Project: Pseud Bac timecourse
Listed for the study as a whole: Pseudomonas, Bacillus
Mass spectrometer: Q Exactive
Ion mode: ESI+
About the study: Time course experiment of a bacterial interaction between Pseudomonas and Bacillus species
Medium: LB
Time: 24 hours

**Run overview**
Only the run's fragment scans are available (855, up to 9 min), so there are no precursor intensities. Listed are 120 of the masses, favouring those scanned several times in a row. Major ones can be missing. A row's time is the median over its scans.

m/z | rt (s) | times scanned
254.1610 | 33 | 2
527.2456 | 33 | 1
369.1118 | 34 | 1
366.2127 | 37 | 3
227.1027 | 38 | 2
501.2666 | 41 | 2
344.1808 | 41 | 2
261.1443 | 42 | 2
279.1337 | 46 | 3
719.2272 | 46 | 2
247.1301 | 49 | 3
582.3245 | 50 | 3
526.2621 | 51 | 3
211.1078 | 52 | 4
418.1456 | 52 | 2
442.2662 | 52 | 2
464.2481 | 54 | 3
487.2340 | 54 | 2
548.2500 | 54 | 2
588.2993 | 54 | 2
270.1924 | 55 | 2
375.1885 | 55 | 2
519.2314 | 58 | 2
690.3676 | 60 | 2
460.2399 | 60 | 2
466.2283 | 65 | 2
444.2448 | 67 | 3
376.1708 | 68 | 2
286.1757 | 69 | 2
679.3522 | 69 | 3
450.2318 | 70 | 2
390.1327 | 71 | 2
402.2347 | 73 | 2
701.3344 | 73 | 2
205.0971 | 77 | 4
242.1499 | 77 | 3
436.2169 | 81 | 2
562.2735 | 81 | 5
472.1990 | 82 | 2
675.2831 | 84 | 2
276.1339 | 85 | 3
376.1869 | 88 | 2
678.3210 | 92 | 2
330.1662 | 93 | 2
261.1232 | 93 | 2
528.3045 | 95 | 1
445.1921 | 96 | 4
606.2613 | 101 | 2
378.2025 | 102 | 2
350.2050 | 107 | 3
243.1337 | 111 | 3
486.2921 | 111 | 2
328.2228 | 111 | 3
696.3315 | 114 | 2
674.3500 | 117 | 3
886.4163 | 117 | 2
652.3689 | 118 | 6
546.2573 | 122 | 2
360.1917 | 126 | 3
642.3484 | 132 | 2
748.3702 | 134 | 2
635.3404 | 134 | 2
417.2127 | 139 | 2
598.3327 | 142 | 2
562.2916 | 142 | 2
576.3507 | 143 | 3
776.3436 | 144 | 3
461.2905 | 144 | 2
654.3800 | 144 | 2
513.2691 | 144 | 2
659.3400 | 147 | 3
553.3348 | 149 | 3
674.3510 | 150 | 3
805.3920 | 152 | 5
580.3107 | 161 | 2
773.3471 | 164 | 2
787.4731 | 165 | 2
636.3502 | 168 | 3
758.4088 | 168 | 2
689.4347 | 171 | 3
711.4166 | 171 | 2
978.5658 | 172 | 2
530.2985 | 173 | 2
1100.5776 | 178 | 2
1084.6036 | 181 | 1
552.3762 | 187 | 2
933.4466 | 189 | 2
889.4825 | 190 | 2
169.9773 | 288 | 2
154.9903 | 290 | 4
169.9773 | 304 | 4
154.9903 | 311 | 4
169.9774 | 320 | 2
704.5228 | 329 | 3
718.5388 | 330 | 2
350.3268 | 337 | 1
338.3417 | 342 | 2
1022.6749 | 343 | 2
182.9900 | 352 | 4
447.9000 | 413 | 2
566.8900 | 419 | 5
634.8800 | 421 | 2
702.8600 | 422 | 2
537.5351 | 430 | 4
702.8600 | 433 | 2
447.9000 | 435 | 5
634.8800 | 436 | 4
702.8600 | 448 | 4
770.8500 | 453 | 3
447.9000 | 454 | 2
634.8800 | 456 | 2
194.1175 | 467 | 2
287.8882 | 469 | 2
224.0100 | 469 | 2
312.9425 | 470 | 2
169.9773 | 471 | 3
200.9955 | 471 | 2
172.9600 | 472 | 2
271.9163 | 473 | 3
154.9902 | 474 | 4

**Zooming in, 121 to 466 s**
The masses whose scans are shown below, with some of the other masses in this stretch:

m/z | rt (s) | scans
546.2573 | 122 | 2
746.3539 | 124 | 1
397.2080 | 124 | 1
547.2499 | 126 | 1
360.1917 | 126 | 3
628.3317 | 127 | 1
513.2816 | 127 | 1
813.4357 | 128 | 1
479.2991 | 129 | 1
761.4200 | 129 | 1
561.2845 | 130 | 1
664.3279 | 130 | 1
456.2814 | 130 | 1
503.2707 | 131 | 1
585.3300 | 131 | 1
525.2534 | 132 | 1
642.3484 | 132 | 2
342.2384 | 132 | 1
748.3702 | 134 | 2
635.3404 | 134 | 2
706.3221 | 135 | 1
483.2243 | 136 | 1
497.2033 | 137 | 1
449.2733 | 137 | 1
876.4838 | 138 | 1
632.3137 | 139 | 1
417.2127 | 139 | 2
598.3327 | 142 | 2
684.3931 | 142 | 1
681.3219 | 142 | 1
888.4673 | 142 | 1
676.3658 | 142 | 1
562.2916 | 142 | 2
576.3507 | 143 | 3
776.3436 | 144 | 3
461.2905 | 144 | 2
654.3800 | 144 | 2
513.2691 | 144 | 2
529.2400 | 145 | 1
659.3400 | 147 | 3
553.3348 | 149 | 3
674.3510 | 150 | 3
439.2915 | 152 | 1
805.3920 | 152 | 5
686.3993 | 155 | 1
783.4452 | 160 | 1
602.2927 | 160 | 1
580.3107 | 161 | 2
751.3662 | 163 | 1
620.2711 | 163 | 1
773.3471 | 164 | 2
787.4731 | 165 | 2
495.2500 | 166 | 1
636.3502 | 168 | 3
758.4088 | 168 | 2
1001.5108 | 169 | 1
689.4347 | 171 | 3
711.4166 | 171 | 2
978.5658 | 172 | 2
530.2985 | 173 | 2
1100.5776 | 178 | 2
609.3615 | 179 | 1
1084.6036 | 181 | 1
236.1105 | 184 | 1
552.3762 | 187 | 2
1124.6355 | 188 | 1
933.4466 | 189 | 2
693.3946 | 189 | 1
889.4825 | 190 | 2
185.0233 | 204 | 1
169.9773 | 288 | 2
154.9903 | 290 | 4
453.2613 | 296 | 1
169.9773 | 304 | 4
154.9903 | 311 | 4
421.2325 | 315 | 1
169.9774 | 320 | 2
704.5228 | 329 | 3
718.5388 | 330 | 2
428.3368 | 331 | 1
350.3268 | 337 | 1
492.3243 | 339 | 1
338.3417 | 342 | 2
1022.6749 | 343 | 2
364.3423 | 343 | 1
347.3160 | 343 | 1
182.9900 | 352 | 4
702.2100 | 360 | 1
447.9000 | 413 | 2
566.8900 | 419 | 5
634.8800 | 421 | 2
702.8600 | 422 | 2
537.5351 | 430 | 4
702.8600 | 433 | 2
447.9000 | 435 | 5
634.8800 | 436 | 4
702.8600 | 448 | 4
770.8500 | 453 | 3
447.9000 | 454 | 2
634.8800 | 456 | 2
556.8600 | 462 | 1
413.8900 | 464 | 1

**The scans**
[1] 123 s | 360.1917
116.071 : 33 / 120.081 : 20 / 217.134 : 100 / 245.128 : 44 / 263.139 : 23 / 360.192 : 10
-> Composition C19H26N3O4+; not identified further. Estimated probability 0.99. Likely class: Polypeptides.
Fragment ions:
  m/z 116.071 C5H10NO2+
  m/z 120.081 C8H10N+
  m/z 217.134 C13H17N2O+ (C6H9NO3 lost)
  m/z 245.128 C14H17N2O2+ (C5H9NO2 lost)
  m/z 263.139 C14H19N2O3+ (C5H7NO lost)
  m/z 360.192 C19H26N3O4+ (precursor)

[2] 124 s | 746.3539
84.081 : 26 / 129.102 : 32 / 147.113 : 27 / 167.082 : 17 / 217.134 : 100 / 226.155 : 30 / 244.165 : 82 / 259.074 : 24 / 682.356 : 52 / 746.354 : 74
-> Ion C35H52N7O9S+, likely [M+H]+ of C35H51N7O9S; structure open. Estimated probability 0.96. Likely class: Polypeptides.
Candidates for C35H51N7O9S [M+H]+, with the chance of each:
  0.21 CS(=O)CCC(NC(=O)C1CCC(=O)N1)C(=O)N1CCCC1C(=O)NC(Cc1ccccc1)C(=O)N1CCCC1C(=O)NC(CCCCN)C(=O)O (in silico)
  0.79 none of these
Fragment ions:
  m/z 84.081 C5H10N+
  m/z 129.102 C6H13N2O+
  m/z 147.113 C6H15N2O2+
  m/z 167.082 C8H11N2O2+
  m/z 217.134 C13H17N2O+
  m/z 226.155 C11H20N3O2+
  m/z 244.165 C11H22N3O3+
  m/z 259.074 C10H15N2O4S+
  m/z 682.356 C34H48N7O8+ (CH4OS lost)
  m/z 746.354 C35H52N7O9S+ (precursor)

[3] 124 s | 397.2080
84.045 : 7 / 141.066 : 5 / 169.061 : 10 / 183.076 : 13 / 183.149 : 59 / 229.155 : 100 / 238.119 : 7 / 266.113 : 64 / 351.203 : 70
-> Ion C18H29N4O6+, likely [M+H]+ of C18H28N4O6; structure open. Estimated probability 0.96. Likely class: Polypeptides.
Candidates for C18H28N4O6 [M+H]+, with the chance of each:
  0.18 CCC(C)C(NC(=O)C1CCCN1C(=O)CNC(=O)C1CCC(=O)N1)C(=O)O (in silico)
  0.05 CC(C)CC(NC(=O)C1CCCN1C(=O)CNC(=O)C1CCC(=O)N1)C(=O)O (in silico)
  0.77 none of these
Fragment ions:
  m/z 84.045 C4H6NO+
  m/z 141.066 C6H9N2O2+
  m/z 169.061 C7H9N2O3+
  m/z 183.076 C8H11N2O3+
  m/z 183.149 C10H19N2O+
  m/z 229.155 C11H21N2O3+ (C7H8N2O3 lost)
  m/z 238.119 C11H16N3O3+ (C7H13NO3 lost)
  m/z 266.113 C12H16N3O4+ (C6H13NO2 lost)
  m/z 351.203 C17H27N4O4+ (CH2O2 lost)

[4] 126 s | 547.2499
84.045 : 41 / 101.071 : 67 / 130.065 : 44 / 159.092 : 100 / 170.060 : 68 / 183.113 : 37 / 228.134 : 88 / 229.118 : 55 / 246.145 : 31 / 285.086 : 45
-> Ion C25H35N6O8+, likely [M+H]+ of C25H34N6O8; structure open. Estimated probability 1.00. Likely class: Polypeptides.
Candidates for C25H34N6O8 [M+H]+, with the chance of each:
  0.22 CC(C)C(NC(=O)C(CCC(N)=O)NC(=O)C(CC(=O)O)NC(=O)C(N)Cc1c[nH]c2ccccc12)C(=O)O (in silico)
  0.78 none of these
Fragment ions:
  m/z 84.045 C4H6NO+
  m/z 101.071 C4H9N2O+
  m/z 130.065 C9H8N+
  m/z 159.092 C10H11N2+
  m/z 170.060 C11H8NO+
  m/z 183.113 C9H15N2O2+
  m/z 228.134 C10H18N3O3+
  m/z 229.118 C10H17N2O4+
  m/z 246.145 C10H20N3O4+
  m/z 285.086 C13H11N5O3+•

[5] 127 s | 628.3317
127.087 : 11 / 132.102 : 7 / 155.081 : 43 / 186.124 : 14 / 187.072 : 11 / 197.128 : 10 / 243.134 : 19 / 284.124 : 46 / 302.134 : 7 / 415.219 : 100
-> Ion C27H46N7O10+, likely [M+H]+ of C27H45N7O10; structure open. Estimated probability 0.97.
Candidates for C27H45N7O10 [M+H]+, with the chance of each:
  0.08 CCC(C)C(NC(=O)C(CCC(=O)O)NC(=O)CNC(=O)C1CCCN1C(=O)C(NC(=O)C(N)CC(N)=O)C(C)C)C(=O)O (in silico)
  0.03 CC(C)CC(NC(=O)C(CCC(=O)O)NC(=O)CNC(=O)C1CCCN1C(=O)C(NC(=O)C(N)CC(N)=O)C(C)C)C(=O)O (in silico)
  0.89 none of these
Fragment ions:
  m/z 127.087 C6H11N2O+
  m/z 132.102 C6H14NO2+
  m/z 155.081 C7H11N2O2+
  m/z 186.124 C8H16N3O2+
  m/z 197.128 C10H17N2O2+
  m/z 243.134 C11H19N2O4+
  m/z 284.124 C12H18N3O5+
  m/z 415.219 C18H31N4O7+

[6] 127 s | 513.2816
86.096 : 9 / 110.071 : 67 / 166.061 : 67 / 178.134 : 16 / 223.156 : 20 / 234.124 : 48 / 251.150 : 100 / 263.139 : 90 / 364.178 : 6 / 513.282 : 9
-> Ion C26H37N6O5+, likely [M+H]+ of C26H36N6O5; structure open. Estimated probability 1.00. Likely class: Polypeptides.
Candidates for C26H36N6O5 [M+H]+, with the chance of each:
  0.34 Angiotensin I/II (5-8), CCC(C)C(N)C(=O)NC(Cc1cnc[nH]1)C(=O)N1CCCC1C(=O)NC(Cc1ccccc1)C(=O)O
  0.11 CC(C)CC(N)C(=O)NC(Cc1cnc[nH]1)C(=O)N1CCCC1C(=O)NC(Cc1ccccc1)C(=O)O (in silico)
  0.55 none of these
Fragment ions:
  m/z 86.096 C5H12N+
  m/z 110.071 C5H8N3+
  m/z 166.061 C7H8N3O2+
  m/z 178.134 C10H16N3+
  m/z 223.156 C11H19N4O+
  m/z 234.124 C12H16N3O2+
  m/z 251.150 C12H19N4O2+
  m/z 263.139 C14H19N2O3+
  m/z 513.282 C26H37N6O5+ (precursor)

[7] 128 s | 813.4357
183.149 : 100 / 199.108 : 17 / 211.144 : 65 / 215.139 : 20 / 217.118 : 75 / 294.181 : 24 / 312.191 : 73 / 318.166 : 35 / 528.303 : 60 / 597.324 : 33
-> Ion C36H61N8O13+, likely [M+H]+ of C36H60N8O13; structure open. Estimated probability 0.96.
Fragment ions:
  m/z 183.149 C10H19N2O+
  m/z 199.108 C9H15N2O3+
  m/z 211.144 C11H19N2O2+
  m/z 215.139 C10H19N2O3+
  m/z 217.118 C9H17N2O4+
  m/z 294.181 C15H24N3O3+
  m/z 312.191 C15H26N3O4+
  m/z 318.166 C13H24N3O6+

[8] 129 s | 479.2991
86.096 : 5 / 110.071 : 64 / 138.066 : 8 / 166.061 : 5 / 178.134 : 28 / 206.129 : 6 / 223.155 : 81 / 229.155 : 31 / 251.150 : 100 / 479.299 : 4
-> Ion C23H39N6O5+, likely [M+H]+ of C23H38N6O5; structure open. Estimated probability 0.92. Likely class: Polypeptides.
Candidates for C23H38N6O5 [M+H]+, with the chance of each:
  0.11 CC(C)CC(NC(=O)C1CCCN1C(=O)C(CC(C)C)NC(=O)C(N)Cc1cnc[nH]1)C(=O)O (in silico)
  0.89 none of these
Fragment ions:
  m/z 86.096 C5H12N+
  m/z 110.071 C5H8N3+
  m/z 138.066 C6H8N3O+
  m/z 166.061 C7H8N3O2+
  m/z 178.134 C10H16N3+
  m/z 206.129 C11H16N3O+
  m/z 223.155 C11H19N4O+
  m/z 229.155 C11H21N2O3+
  m/z 251.150 C12H19N4O2+
  m/z 479.299 C23H39N6O5+ (precursor)

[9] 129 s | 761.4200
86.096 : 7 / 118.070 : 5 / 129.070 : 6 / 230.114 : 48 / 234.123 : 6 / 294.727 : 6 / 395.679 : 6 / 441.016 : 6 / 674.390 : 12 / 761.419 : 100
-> Ion formula probably C34H58N8NaO10+. This ion alone may not settle the call. Estimated probability 0.74.
Fragment ions:
  m/z 86.096 C5H12N+
  m/z 129.070 C10H9+
  m/z 230.114 C9H16N3O4+
  m/z 234.123 C12H16N3O2+
  m/z 761.419 C34H58N8NaO10+ (precursor)

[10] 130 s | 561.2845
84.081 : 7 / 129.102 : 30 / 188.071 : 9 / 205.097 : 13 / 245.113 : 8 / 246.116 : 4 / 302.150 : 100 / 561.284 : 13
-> Composition C27H41N6O5S+; not identified further. Estimated probability 0.91.
Fragment ions:
  m/z 84.081 C5H10N+
  m/z 129.102 C6H13N2O+
  m/z 188.071 C11H10NO2+
  m/z 205.097 C11H13N2O2+
  m/z 245.113 C10H17N2O5+
  m/z 246.116 C11H20NO3S+
  m/z 561.284 C27H41N6O5S+ (precursor)

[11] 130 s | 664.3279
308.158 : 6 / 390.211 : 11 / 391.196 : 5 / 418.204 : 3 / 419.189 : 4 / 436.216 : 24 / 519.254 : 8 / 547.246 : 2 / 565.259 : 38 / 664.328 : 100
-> Ion C28H47N7NaO10+, likely [M+Na]+ of C28H47N7O10; structure open. Estimated probability 0.92.
Fragment ions:
  m/z 519.254 C22H36N6NaO7+ (C6H11NO3 lost)
  m/z 565.259 C23H38N6NaO9+ (C5H9NO lost)
  m/z 664.328 C28H47N7NaO10+ (precursor)

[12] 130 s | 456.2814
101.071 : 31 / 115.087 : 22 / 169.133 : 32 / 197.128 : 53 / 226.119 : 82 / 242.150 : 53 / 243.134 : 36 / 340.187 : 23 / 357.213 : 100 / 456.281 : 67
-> Ion C21H38N5O6+, likely [M+H]+ of C21H37N5O6; structure open. Estimated probability 1.00.
Candidates for C21H37N5O6 [M+H]+, with the chance of each:
  0.15 CC(C)CC(NC(=O)C(CCC(N)=O)NC(=O)C1CCCN1C(=O)C(N)C(C)C)C(=O)O (in silico)
  0.05 CCC(C)C(NC(=O)C(CCC(N)=O)NC(=O)C1CCCN1C(=O)C(N)C(C)C)C(=O)O (in silico)
  0.80 none of these
Fragment ions:
  m/z 101.071 C4H9N2O+
  m/z 115.087 C5H11N2O+
  m/z 169.133 C9H17N2O+
  m/z 197.128 C10H17N2O2+
  m/z 226.119 C10H16N3O3+
  m/z 242.150 C11H20N3O3+
  m/z 243.134 C11H19N2O4+
  m/z 340.187 C16H26N3O5+ (C5H12N2O lost)
  m/z 357.213 C16H29N4O5+ (C5H9NO lost)
  m/z 456.281 C21H38N5O6+ (precursor)

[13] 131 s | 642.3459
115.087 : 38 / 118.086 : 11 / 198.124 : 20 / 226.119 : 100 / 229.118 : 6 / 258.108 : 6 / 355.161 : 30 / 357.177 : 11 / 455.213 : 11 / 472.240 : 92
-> Comes out with scan 11, and the two masses fit one molecule, C28H47N7O10, as [M+Na]+ there and [M+H]+ here. That would make the ion C28H48N7O10+.
Candidates for C28H47N7O10 [M+H]+, with the chance of each:
  0.10 CCC(C)C(NC(=O)CN)C(=O)N1CCCC1C(=O)NC(CCC(N)=O)C(=O)NC(CCC(=O)O)C(=O)NC(C(=O)O)C(C)C (in silico)
  0.90 none of these
Fragment ions:
  m/z 115.087 C5H11N2O+
  m/z 118.086 C5H12NO2+
  m/z 198.124 C9H16N3O2+
  m/z 226.119 C10H16N3O3+
  m/z 229.118 C10H17N2O4+
  m/z 258.108 C10H16N3O5+
  m/z 455.213 C20H31N4O8+ (C8H17N3O2 lost)
  m/z 472.240 C20H34N5O8+ (C8H14N2O2 lost)

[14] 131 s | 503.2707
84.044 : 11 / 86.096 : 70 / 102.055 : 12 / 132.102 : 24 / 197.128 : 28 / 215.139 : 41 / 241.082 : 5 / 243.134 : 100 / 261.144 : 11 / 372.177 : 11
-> Tentatively CC(C)CC(N)C(=O)NC(CCC(=O)O)C(=O)NC(CCC(=O)O)C(=O)NC(CC(C)C)C(=O)O or a related isomer (C22H38N4O9, [M+H]+). Estimated probability 0.52. Likely class: Polypeptides.
Candidates for C22H38N4O9 [M+H]+, with the chance of each:
  0.34 CC(C)CC(N)C(=O)NC(CCC(=O)O)C(=O)NC(CCC(=O)O)C(=O)NC(CC(C)C)C(=O)O
  0.66 none of these
Fragment ions:
  m/z 84.044 C4H6NO+
  m/z 86.096 C5H12N+
  m/z 102.055 C4H8NO2+
  m/z 132.102 C6H14NO2+
  m/z 197.128 C10H17N2O2+
  m/z 215.139 C10H19N2O3+
  m/z 241.082 C10H13N2O5+
  m/z 243.134 C11H19N2O4+
  m/z 261.144 C11H21N2O5+
  m/z 372.177 C16H26N3O7+ (C6H13NO2 lost)

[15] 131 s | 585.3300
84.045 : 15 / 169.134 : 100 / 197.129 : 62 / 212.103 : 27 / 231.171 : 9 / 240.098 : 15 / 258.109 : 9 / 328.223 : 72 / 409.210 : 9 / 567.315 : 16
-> By mass alone: 169.134 C9H17N2O+, 84.045 C4H6NO+. Formula: undetermined. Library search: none.

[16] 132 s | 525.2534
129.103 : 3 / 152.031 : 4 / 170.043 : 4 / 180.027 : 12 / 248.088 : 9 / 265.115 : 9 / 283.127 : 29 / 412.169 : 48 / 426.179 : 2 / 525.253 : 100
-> Elutes with scan 14, and together they fit one molecule, C22H38N4O9, as [M+H]+ there and [M+Na]+ here. The ion is then C22H38N4NaO9+.
Fragment ions:
  m/z 129.103 C6H13N2O+
  m/z 152.031 C5H7NNaO3+
  m/z 170.043 C5H9NNaO4+
  m/z 180.027 C6H7NNaO4+
  m/z 265.115 C11H18N2NaO4+
  m/z 283.127 C11H20N2NaO5+
  m/z 412.169 C16H27N3NaO8+ (C6H11NO lost)
  m/z 525.253 C22H38N4NaO9+ (precursor)

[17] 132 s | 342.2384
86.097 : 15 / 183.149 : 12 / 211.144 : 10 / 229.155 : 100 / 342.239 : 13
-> Putatively diprotin A (C17H31N3O4, [M+H]+): CCC(C)C(N)C(=O)N1CCCC1C(=O)NC(C(=O)O)C(C)CC Stereochemistry is not determined. (Organic acids and derivatives / Carboxylic acids and derivatives).
Fragment ions:
  m/z 86.097 C5H12N+
  m/z 183.149 C10H19N2O+ (C7H13NO3 lost)
  m/z 211.144 C11H19N2O2+ (C6H13NO2 lost)
  m/z 229.155 C11H21N2O3+ (C6H11NO lost)
  m/z 342.239 C17H32N3O4+ (precursor)

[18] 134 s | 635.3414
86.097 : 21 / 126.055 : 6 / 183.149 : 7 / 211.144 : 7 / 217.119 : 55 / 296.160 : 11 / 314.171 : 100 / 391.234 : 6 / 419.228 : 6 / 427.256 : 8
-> Ion C30H47N6O9+, likely [M+H]+ of C30H46N6O9; structure open. Estimated probability 0.94. Likely class: Polypeptides.
Candidates for C30H46N6O9 [M+H]+, with the chance of each:
  0.13 CC(C)CC(NC(=O)C1CCCN1C(=O)C1CCC(=O)N1)C(=O)N1CCCC1C(=O)N1CCCC1C(=O)NC(C(=O)O)C(C)O (in silico)
  0.03 CCC(C)C(NC(=O)C1CCCN1C(=O)C1CCC(=O)N1)C(=O)N1CCCC1C(=O)N1CCCC1C(=O)NC(C(=O)O)C(C)O (in silico)
  0.84 none of these
Fragment ions:
  m/z 86.097 C5H12N+
  m/z 126.055 C6H8NO2+
  m/z 183.149 C10H19N2O+
  m/z 211.144 C11H19N2O2+
  m/z 217.119 C9H17N2O4+
  m/z 296.160 C14H22N3O4+
  m/z 314.171 C14H24N3O5+
  m/z 427.256 C20H35N4O6+

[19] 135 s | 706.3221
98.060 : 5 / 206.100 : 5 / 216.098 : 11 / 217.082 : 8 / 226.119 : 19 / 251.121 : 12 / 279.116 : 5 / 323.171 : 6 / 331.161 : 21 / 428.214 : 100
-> Ion C32H48N7O9S+, likely [M+H]+ of C32H47N7O9S; structure open. Estimated probability 0.95. Likely class: Polypeptides.
Candidates for C32H47N7O9S [M+H]+, with the chance of each:
  0.19 CSCCC(N)C(=O)NC(Cc1ccccc1)C(=O)N1CCCC1C(=O)N1CCCC1C(=O)NC(CCC(N)=O)C(=O)NC(CO)C(=O)O (in silico)
  0.81 none of these
Fragment ions:
  m/z 98.060 C5H8NO+
  m/z 216.098 C8H14N3O4+
  m/z 217.082 C8H13N2O5+
  m/z 226.119 C10H16N3O3+
  m/z 251.121 C13H19N2OS+
  m/z 331.161 C13H23N4O6+
  m/z 428.214 C18H30N5O7+

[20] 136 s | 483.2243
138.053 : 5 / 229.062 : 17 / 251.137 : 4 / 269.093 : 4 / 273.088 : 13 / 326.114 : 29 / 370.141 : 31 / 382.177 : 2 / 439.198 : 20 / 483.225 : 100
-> Ion C20H36N4NaO6S+, likely [M+Na]+ of C20H36N4O6S; structure open. Estimated probability 0.99. Likely class: Carboxylic acids and derivatives.
Candidates for C20H36N4O6S [M+Na]+, with the chance of each:
  0.06 CSCCC(NC(=O)C(N)C(C)O)C(=O)N1CCCC1C(=O)NC(CC(C)C)C(=O)O (in silico)
  0.05 CCC(C)C(NC(=O)C1CCCN1C(=O)C(CCSC)NC(=O)C(N)C(C)O)C(=O)O (in silico)
  0.89 none of these
Fragment ions:
  m/z 138.053 C5H9NNaO2+
  m/z 251.137 C11H20N2NaO3+
  m/z 269.093 C10H18N2NaO3S+
  m/z 326.114 C12H21N3NaO4S+ (C8H15NO2 lost)
  m/z 370.141 C14H25N3NaO5S+ (C6H11NO lost)
  m/z 382.177 C16H29N3NaO4S+ (C4H7NO2 lost)
  m/z 439.198 C18H32N4NaO5S+ (C2H4O lost)
  m/z 483.225 C20H36N4NaO6S+ (precursor)

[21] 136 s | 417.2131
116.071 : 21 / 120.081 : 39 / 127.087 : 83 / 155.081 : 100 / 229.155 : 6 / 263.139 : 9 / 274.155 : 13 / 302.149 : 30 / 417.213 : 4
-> Ion C21H29N4O5+, likely [M+H]+ of C21H28N4O5; structure open. Estimated probability 0.99. Likely class: Polypeptides.
Candidates for C21H28N4O5 [M+H]+, with the chance of each:
  0.21 NCC(=O)N1CCCC1C(=O)NC(Cc1ccccc1)C(=O)N1CCCC1C(=O)O (in silico)
  0.79 none of these
Fragment ions:
  m/z 116.071 C5H10NO2+
  m/z 120.081 C8H10N+
  m/z 127.087 C6H11N2O+
  m/z 155.081 C7H11N2O2+
  m/z 229.155 C11H21N2O3+ (C10H8N2O2 lost)
  m/z 263.139 C14H19N2O3+ (C7H10N2O2 lost)
  m/z 274.155 C15H20N3O2+ (C6H9NO3 lost)
  m/z 302.149 C16H20N3O3+ (C5H9NO2 lost)
  m/z 417.213 C21H29N4O5+ (precursor)

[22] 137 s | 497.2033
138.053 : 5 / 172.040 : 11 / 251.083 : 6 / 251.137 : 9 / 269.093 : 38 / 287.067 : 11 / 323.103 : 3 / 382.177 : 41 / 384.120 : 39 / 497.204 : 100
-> Ion C20H34N4NaO7S+, likely [M+Na]+ of C20H34N4O7S; structure open. Estimated probability 0.99.
Candidates for C20H34N4O7S [M+Na]+, with the chance of each:
  0.08 CCC(C)C(NC(=O)C1CCCN1C(=O)C(CCSC)NC(=O)C(N)CC(=O)O)C(=O)O (in silico)
  0.06 CSCCC(NC(=O)C(N)CC(=O)O)C(=O)N1CCCC1C(=O)NC(CC(C)C)C(=O)O (in silico)
  0.86 none of these
Fragment ions:
  m/z 138.053 C5H9NNaO2+
  m/z 172.040 C5H11NNaO2S+
  m/z 251.137 C11H20N2NaO3+
  m/z 382.177 C16H29N3NaO4S+ (C4H5NO3 lost)
  m/z 384.120 C14H23N3NaO6S+ (C6H11NO lost)
  m/z 497.204 C20H34N4NaO7S+ (precursor)

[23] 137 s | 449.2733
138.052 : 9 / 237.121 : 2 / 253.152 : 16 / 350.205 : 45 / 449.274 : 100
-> Ion C21H38N4NaO5+, likely [M+Na]+ of C21H38N4O5; structure open. Estimated probability 1.00.
Candidates for C21H38N4O5 [M+Na]+, with the chance of each:
  0.06 CCC(C)C(NC(=O)C(N)C(C)C)C(=O)N1CCCC1C(=O)NC(C(=O)O)C(C)C (in silico)
  0.04 CCC(C)C(N)C(=O)NC(C(=O)N1CCCC1C(=O)NC(C(=O)O)C(C)C)C(C)C (in silico)
  0.04 CC(C)CC(NC(=O)C(N)C(C)C)C(=O)N1CCCC1C(=O)NC(C(=O)O)C(C)C
  0.86 none of these
Fragment ions:
  m/z 138.052 C5H9NNaO2+
  m/z 237.121 C10H18N2NaO3+
  m/z 253.152 C11H22N2NaO3+ (C10H16N2O2 lost)
  m/z 350.205 C16H29N3NaO4+ (C5H9NO lost)
  m/z 449.274 C21H38N4NaO5+ (precursor)

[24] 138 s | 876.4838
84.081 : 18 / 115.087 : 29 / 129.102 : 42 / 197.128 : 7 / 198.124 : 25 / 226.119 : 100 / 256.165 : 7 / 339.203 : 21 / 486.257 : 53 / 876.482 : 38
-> Ion C41H66N9O12+, likely [M+H]+ of C41H65N9O12; structure open. Estimated probability 0.95. Likely class: Carboxylic acids and derivatives.
Fragment ions:
  m/z 84.081 C5H10N+
  m/z 115.087 C5H11N2O+
  m/z 129.102 C6H13N2O+
  m/z 197.128 C10H17N2O2+
  m/z 198.124 C9H16N3O2+
  m/z 226.119 C10H16N3O3+
  m/z 256.165 C12H22N3O3+
  m/z 876.482 C41H66N9O12+ (precursor)

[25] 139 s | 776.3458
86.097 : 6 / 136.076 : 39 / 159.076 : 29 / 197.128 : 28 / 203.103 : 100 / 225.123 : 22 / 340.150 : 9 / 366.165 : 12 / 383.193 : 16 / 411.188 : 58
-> Ion C35H50N7O13+, likely [M+H]+ of C35H49N7O13; structure open. Estimated probability 0.97. Likely class: Polypeptides.
Fragment ions:
  m/z 86.097 C5H12N+
  m/z 136.076 C8H10NO+
  m/z 159.076 C6H11N2O3+
  m/z 197.128 C10H17N2O2+
  m/z 203.103 C8H15N2O4+
  m/z 225.123 C11H17N2O3+
  m/z 340.150 C15H22N3O6+
  m/z 366.165 C17H24N3O6+
  m/z 383.193 C17H27N4O6+

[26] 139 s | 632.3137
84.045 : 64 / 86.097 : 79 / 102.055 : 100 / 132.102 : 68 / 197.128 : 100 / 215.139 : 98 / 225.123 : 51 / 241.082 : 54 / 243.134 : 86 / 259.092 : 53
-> Ion C27H46N5O12+, likely [M+H]+ of C27H45N5O12; structure open. Estimated probability 0.99. Likely class: Carboxylic acids and derivatives.
Fragment ions:
  m/z 84.045 C4H6NO+
  m/z 86.097 C5H12N+
  m/z 102.055 C4H8NO2+
  m/z 132.102 C6H14NO2+
  m/z 197.128 C10H17N2O2+
  m/z 215.139 C10H19N2O3+
  m/z 225.123 C11H17N2O3+
  m/z 241.082 C10H13N2O5+
  m/z 243.134 C11H19N2O4+
  m/z 259.092 C10H15N2O6+

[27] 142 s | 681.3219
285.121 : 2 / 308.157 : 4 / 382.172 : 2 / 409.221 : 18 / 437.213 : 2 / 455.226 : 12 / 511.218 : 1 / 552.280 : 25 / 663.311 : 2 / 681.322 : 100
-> Tentatively CC(NC(=O)C(N)C(C)C)C(=O)N1CCCC1C(=O)NC(Cc1ccccc1)C(=O)N1CCCC1C(=O)NC(CCC(=O)O)C(=O)O or a related isomer (C32H46N6O9, [M+Na]+). Estimated probability 0.51.
Candidates for C32H46N6O9 [M+Na]+, with the chance of each:
  0.35 CC(NC(=O)C(N)C(C)C)C(=O)N1CCCC1C(=O)NC(Cc1ccccc1)C(=O)N1CCCC1C(=O)NC(CCC(=O)O)C(=O)O
  0.65 none of these
Fragment ions:
  m/z 285.121 C14H18N2NaO3+
  m/z 382.172 C16H24N5O6+
  m/z 552.280 C27H39N5NaO6+ (C5H7NO3 lost)
  m/z 663.311 C32H44N6NaO8+ (H2O lost)
  m/z 681.322 C32H46N6NaO9+ (precursor)

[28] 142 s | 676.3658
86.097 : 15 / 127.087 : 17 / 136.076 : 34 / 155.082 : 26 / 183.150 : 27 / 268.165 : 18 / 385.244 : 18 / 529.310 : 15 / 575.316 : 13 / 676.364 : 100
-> Elutes with scan 27, and the two masses fit one molecule, C32H46N6O9, as [M+Na]+ there and [M+NH4]+ here. So this ion is probably C32H50N7O9+.
Candidates for C32H49N7O9 [M+H]+, with the chance of each:
  0.11 CC(C)CC(NC(=O)C1CCCN1C(=O)CNC(=O)C(CCC(N)=O)NC(=O)C(N)Cc1ccc(O)cc1)C(=O)NC(C(=O)O)C(C)C (in silico)
  0.89 none of these
Fragment ions:
  m/z 86.097 C5H12N+
  m/z 127.087 C6H11N2O+
  m/z 136.076 C8H10NO+
  m/z 155.082 C7H11N2O2+
  m/z 183.150 C10H19N2O+
  m/z 268.165 C13H22N3O3+
  m/z 676.364 C32H50N7O9+ (precursor)

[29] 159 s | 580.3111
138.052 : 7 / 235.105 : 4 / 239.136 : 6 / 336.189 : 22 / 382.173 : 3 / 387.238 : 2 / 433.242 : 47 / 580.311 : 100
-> [M+Na]+ of C29H43N5O6; probably CC(C)C(N)C(=O)NC(C(=O)N1CCCC1C(=O)N1CCCC1C(=O)NC(Cc1ccccc1)C(=O)O)C(C)C or a near isomer. Estimated probability 0.78. Likely class: Polypeptides.
Fragment ions:
  m/z 138.052 C5H9NNaO2+
  m/z 235.105 C10H16N2NaO3+
  m/z 239.136 C10H20N2NaO3+
  m/z 336.189 C15H27N3NaO4+
  m/z 433.242 C20H34N4NaO5+ (C9H9NO lost)
  m/z 580.311 C29H43N5NaO6+ (precursor)

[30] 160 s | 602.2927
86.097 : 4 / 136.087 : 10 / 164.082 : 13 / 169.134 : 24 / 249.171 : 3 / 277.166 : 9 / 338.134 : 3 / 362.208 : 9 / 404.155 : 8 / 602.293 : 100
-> Comes out with scan 29, and the two masses fit one molecule, C29H43N5O6, as [M+Na]+ there and [M+2Na-H]+ here. Without that clue: By mass alone: 169.134 C9H17N2O+, 136.087 C7H10N3+, 86.097 C5H12N+. Formula: undetermined. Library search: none.

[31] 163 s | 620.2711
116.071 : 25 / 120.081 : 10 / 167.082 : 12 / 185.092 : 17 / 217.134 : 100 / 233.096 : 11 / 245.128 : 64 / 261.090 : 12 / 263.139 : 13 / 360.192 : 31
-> By mass alone: 167.082 C8H11N2O2+, 120.081 C8H10N+, 116.071 C5H10NO2+. Formula: undetermined. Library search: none.

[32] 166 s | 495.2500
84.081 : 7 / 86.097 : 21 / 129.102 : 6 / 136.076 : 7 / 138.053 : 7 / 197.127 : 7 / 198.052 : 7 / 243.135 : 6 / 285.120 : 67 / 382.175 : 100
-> By mass alone: 136.076 C8H10NO+, 129.102 C6H13N2O+, 86.097 C5H12N+, 84.081 C5H10N+. Formula: undetermined. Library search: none.

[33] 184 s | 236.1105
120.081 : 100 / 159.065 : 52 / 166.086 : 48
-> By mass alone: 120.081 C8H10N+. Formula: undetermined. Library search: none.

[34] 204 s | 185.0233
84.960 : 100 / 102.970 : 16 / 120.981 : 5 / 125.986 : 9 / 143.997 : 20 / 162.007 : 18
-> Reads as calcium adduct ion (CaC5H9N2O3+). Estimated probability 0.93.

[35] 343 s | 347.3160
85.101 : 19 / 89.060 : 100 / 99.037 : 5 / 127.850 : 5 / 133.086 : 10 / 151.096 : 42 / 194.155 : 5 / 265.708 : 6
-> [M+H]+ of C20H42O4; probably 2-[2-(2-tetradecoxyethoxy)ethoxy]ethanol, CCCCCCCCCCCCCCOCCOCCOCCO or a near isomer. Estimated probability 0.71. Likely class: Organooxygen compounds.
Fragment ions:
  m/z 85.101 C6H13+
  m/z 151.096 C6H15O4+ (C14H28 lost)

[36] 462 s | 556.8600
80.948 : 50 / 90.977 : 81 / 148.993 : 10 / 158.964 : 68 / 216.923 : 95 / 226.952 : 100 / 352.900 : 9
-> Likely inorganic or metal-containing ion. Estimated probability 0.80.

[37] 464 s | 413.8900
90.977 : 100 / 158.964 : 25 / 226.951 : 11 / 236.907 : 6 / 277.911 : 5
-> Likely inorganic or metal-containing ion. Estimated probability 0.80.

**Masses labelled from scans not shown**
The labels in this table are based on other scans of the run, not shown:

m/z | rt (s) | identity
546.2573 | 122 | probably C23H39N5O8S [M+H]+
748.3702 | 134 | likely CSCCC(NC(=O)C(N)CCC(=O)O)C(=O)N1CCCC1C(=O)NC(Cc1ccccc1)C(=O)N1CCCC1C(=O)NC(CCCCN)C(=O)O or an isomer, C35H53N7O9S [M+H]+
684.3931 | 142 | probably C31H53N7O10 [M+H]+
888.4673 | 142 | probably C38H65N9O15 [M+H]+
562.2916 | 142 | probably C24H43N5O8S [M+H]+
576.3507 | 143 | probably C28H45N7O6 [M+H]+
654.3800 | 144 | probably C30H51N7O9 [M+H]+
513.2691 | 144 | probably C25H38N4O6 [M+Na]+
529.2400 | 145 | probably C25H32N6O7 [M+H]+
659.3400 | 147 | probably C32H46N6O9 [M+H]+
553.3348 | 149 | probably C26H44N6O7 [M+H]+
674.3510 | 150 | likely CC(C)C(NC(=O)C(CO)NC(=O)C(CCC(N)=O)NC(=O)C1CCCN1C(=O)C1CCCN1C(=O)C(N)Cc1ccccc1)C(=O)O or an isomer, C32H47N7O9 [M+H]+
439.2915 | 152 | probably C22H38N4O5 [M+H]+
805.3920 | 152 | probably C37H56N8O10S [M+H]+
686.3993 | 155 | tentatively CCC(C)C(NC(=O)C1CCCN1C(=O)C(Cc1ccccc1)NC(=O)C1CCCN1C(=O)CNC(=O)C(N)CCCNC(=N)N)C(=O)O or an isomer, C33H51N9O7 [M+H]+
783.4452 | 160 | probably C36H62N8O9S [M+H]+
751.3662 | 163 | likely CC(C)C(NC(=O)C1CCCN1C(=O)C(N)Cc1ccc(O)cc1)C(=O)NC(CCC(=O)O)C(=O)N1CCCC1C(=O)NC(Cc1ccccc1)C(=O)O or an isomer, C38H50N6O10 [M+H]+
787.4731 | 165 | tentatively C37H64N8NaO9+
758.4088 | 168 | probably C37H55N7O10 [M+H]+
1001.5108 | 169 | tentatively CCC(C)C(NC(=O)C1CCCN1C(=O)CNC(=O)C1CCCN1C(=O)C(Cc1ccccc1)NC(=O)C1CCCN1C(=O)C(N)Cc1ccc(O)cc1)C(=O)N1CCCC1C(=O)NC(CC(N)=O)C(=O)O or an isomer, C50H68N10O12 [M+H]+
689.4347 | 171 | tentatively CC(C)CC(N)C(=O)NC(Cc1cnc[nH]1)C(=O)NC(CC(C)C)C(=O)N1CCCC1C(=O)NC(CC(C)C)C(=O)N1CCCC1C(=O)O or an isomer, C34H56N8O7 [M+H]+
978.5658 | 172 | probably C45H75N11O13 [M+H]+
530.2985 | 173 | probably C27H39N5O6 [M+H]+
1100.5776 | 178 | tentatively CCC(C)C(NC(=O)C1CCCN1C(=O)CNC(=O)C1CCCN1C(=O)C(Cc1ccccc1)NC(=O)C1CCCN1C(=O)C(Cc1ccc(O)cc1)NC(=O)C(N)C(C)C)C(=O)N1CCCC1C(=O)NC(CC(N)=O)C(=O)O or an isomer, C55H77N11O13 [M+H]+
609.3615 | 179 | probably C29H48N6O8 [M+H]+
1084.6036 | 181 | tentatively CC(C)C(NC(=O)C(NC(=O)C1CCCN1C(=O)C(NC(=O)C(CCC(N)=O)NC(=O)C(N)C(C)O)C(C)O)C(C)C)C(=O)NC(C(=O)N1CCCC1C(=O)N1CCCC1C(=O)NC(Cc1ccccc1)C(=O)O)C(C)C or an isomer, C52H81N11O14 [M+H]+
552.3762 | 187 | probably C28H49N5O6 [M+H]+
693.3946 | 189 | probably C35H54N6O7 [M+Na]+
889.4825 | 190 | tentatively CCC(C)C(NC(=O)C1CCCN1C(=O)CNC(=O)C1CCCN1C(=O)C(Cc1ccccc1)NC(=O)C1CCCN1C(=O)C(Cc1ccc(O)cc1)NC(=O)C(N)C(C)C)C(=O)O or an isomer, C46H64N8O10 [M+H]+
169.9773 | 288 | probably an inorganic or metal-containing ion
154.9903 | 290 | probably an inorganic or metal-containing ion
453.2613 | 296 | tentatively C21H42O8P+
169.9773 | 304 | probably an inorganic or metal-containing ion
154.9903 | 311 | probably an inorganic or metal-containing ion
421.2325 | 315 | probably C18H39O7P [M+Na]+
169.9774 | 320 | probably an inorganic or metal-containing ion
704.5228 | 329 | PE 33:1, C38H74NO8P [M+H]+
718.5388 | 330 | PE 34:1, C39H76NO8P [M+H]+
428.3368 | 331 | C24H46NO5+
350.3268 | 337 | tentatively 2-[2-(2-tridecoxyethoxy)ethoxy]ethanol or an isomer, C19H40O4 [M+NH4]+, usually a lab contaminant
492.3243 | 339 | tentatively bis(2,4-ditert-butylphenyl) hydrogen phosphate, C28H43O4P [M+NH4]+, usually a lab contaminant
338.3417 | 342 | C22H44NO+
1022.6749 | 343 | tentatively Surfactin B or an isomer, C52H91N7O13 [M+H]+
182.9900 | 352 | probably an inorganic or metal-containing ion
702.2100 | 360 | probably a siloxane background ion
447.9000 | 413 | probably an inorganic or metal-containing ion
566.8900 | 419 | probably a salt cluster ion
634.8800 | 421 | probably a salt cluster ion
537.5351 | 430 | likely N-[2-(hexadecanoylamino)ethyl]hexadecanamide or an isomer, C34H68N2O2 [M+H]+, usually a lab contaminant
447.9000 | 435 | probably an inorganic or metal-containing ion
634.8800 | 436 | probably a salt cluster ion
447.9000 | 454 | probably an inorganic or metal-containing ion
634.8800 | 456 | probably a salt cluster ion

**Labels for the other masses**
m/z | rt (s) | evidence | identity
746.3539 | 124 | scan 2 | probably C35H51N7O9S [M+H]+
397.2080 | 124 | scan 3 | probably C18H28N4O6 [M+H]+
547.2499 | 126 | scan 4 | probably C25H34N6O8 [M+H]+
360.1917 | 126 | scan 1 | C19H26N3O4+
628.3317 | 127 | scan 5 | probably C27H45N7O10 [M+H]+
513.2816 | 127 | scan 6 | probably C26H36N6O5 [M+H]+
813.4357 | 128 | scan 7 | probably C36H60N8O13 [M+H]+
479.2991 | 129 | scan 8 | probably C23H38N6O5 [M+H]+
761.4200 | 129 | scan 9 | tentatively C34H58N8NaO10+
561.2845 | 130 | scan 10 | C27H41N6O5S+
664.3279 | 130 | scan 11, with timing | probably [M+Na]+ of the molecule that gives 642.3484 (C28H47N7O10)
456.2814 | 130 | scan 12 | probably C21H37N5O6 [M+H]+
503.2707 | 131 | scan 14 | tentatively CC(C)CC(N)C(=O)NC(CCC(=O)O)C(=O)NC(CCC(=O)O)C(=O)NC(CC(C)C)C(=O)O or an isomer, C22H38N4O9 [M+H]+
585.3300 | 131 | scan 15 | unlabelled
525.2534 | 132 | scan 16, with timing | probably [M+Na]+ of the molecule that gives 503.2707 (C22H38N4O9)
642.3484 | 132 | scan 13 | probably C28H47N7O10 [M+H]+
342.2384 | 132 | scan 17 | putatively diprotin A or an isomer, C17H31N3O4 [M+H]+
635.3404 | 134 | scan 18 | probably C30H46N6O9 [M+H]+
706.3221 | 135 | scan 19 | probably C32H47N7O9S [M+H]+
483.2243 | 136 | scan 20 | probably C20H36N4O6S [M+Na]+
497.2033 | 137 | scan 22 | probably C20H34N4O7S [M+Na]+
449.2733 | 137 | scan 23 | probably C21H38N4O5 [M+Na]+
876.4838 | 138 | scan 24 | probably C41H65N9O12 [M+H]+
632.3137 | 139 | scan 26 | probably C27H45N5O12 [M+H]+
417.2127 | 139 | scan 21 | probably C21H28N4O5 [M+H]+
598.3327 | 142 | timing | probably [M+Na]+ of the molecule that gives 576.3507 (C28H45N7O6)
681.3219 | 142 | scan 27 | tentatively CC(NC(=O)C(N)C(C)C)C(=O)N1CCCC1C(=O)NC(Cc1ccccc1)C(=O)N1CCCC1C(=O)NC(CCC(=O)O)C(=O)O or an isomer, C32H46N6O9 [M+Na]+
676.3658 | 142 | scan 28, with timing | probably [M+NH4]+ of the molecule that gives 681.3219 (C32H46N6O9)
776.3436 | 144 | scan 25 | probably C35H49N7O13 [M+H]+
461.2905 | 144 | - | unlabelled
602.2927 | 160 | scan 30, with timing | probably [M+2Na-H]+ of the molecule that gives 580.3107 (C29H43N5O6)
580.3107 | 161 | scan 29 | likely CC(C)C(N)C(=O)NC(C(=O)N1CCCC1C(=O)N1CCCC1C(=O)NC(Cc1ccccc1)C(=O)O)C(C)C or an isomer, C29H43N5O6 [M+Na]+
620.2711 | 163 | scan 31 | unlabelled
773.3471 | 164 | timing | probably [M+Na]+ of the molecule that gives 751.3662 (C38H50N6O10)
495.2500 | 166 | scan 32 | unlabelled
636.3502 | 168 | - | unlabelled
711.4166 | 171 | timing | probably [M+Na]+ of the molecule that gives 689.4347 (C34H56N8O7)
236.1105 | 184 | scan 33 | unlabelled
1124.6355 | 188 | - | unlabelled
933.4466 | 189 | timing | probably [M+2Na-H]+ of the molecule that gives 889.4825 (C46H64N8O10)
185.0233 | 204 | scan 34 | probably a calcium adduct ion
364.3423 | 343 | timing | probably [M+NH4]+ of the molecule that gives 347.3160 (likely 2-[2-(2-tetradecoxyethoxy)ethoxy]ethanol or an isomer), usually a lab contaminant
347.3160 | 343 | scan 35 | likely 2-[2-(2-tetradecoxyethoxy)ethoxy]ethanol or an isomer, C20H42O4 [M+H]+, usually a lab contaminant
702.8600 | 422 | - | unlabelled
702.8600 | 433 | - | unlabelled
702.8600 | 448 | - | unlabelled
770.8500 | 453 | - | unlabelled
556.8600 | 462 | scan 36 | probably an inorganic or metal-containing ion
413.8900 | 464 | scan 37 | probably an inorganic or metal-containing ion

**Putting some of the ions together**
- At 131 s, 2 masses probably come from one molecule, tentatively CC(C)CC(N)C(=O)NC(CCC(=O)O)C(=O)NC(CCC(=O)O)C(=O)NC(CC(C)C)C(=O)O or an isomer (C22H38N4O9): 503.2707 [M+H]+ and 525.2534 [M+Na]+.
- At 132 s, 2 masses probably come from one molecule, C28H47N7O10: 642.3484 [M+H]+ and 664.3279 [M+Na]+.
- At 142 s, 2 masses probably come from one molecule, tentatively CC(NC(=O)C(N)C(C)C)C(=O)N1CCCC1C(=O)NC(Cc1ccccc1)C(=O)N1CCCC1C(=O)NC(CCC(=O)O)C(=O)O or an isomer (C32H46N6O9): 681.3219 [M+Na]+ and 676.3658 [M+NH4]+.
- At 143 s, 2 masses probably come from one molecule, C28H45N7O6: 576.3507 [M+H]+ and 598.3327 [M+Na]+.
- At 161 s, 2 masses probably come from one molecule, likely CC(C)C(N)C(=O)NC(C(=O)N1CCCC1C(=O)N1CCCC1C(=O)NC(Cc1ccccc1)C(=O)O)C(C)C or an isomer (C29H43N5O6): 580.3107 [M+Na]+ and 602.2927 [M+2Na-H]+.
- At 163 s, 2 masses probably come from one molecule, likely CC(C)C(NC(=O)C1CCCN1C(=O)C(N)Cc1ccc(O)cc1)C(=O)NC(CCC(=O)O)C(=O)N1CCCC1C(=O)NC(Cc1ccccc1)C(=O)O or an isomer (C38H50N6O10): 751.3662 [M+H]+ and 773.3471 [M+Na]+.
- At 171 s, 2 masses probably come from one molecule, tentatively CC(C)CC(N)C(=O)NC(Cc1cnc[nH]1)C(=O)NC(CC(C)C)C(=O)N1CCCC1C(=O)NC(CC(C)C)C(=O)N1CCCC1C(=O)O or an isomer (C34H56N8O7): 689.4347 [M+H]+ and 711.4166 [M+Na]+.
- At 190 s, 2 masses probably come from one molecule, tentatively CCC(C)C(NC(=O)C1CCCN1C(=O)CNC(=O)C1CCCN1C(=O)C(Cc1ccccc1)NC(=O)C1CCCN1C(=O)C(Cc1ccc(O)cc1)NC(=O)C(N)C(C)C)C(=O)O or an isomer (C46H64N8O10): 889.4825 [M+H]+ and 933.4466 [M+2Na-H]+.
- At 343 s, 2 masses probably come from one molecule, likely 2-[2-(2-tetradecoxyethoxy)ethoxy]ethanol or an isomer (C20H42O4), usually a lab contaminant: 347.3160 [M+H]+ and 364.3423 [M+NH4]+.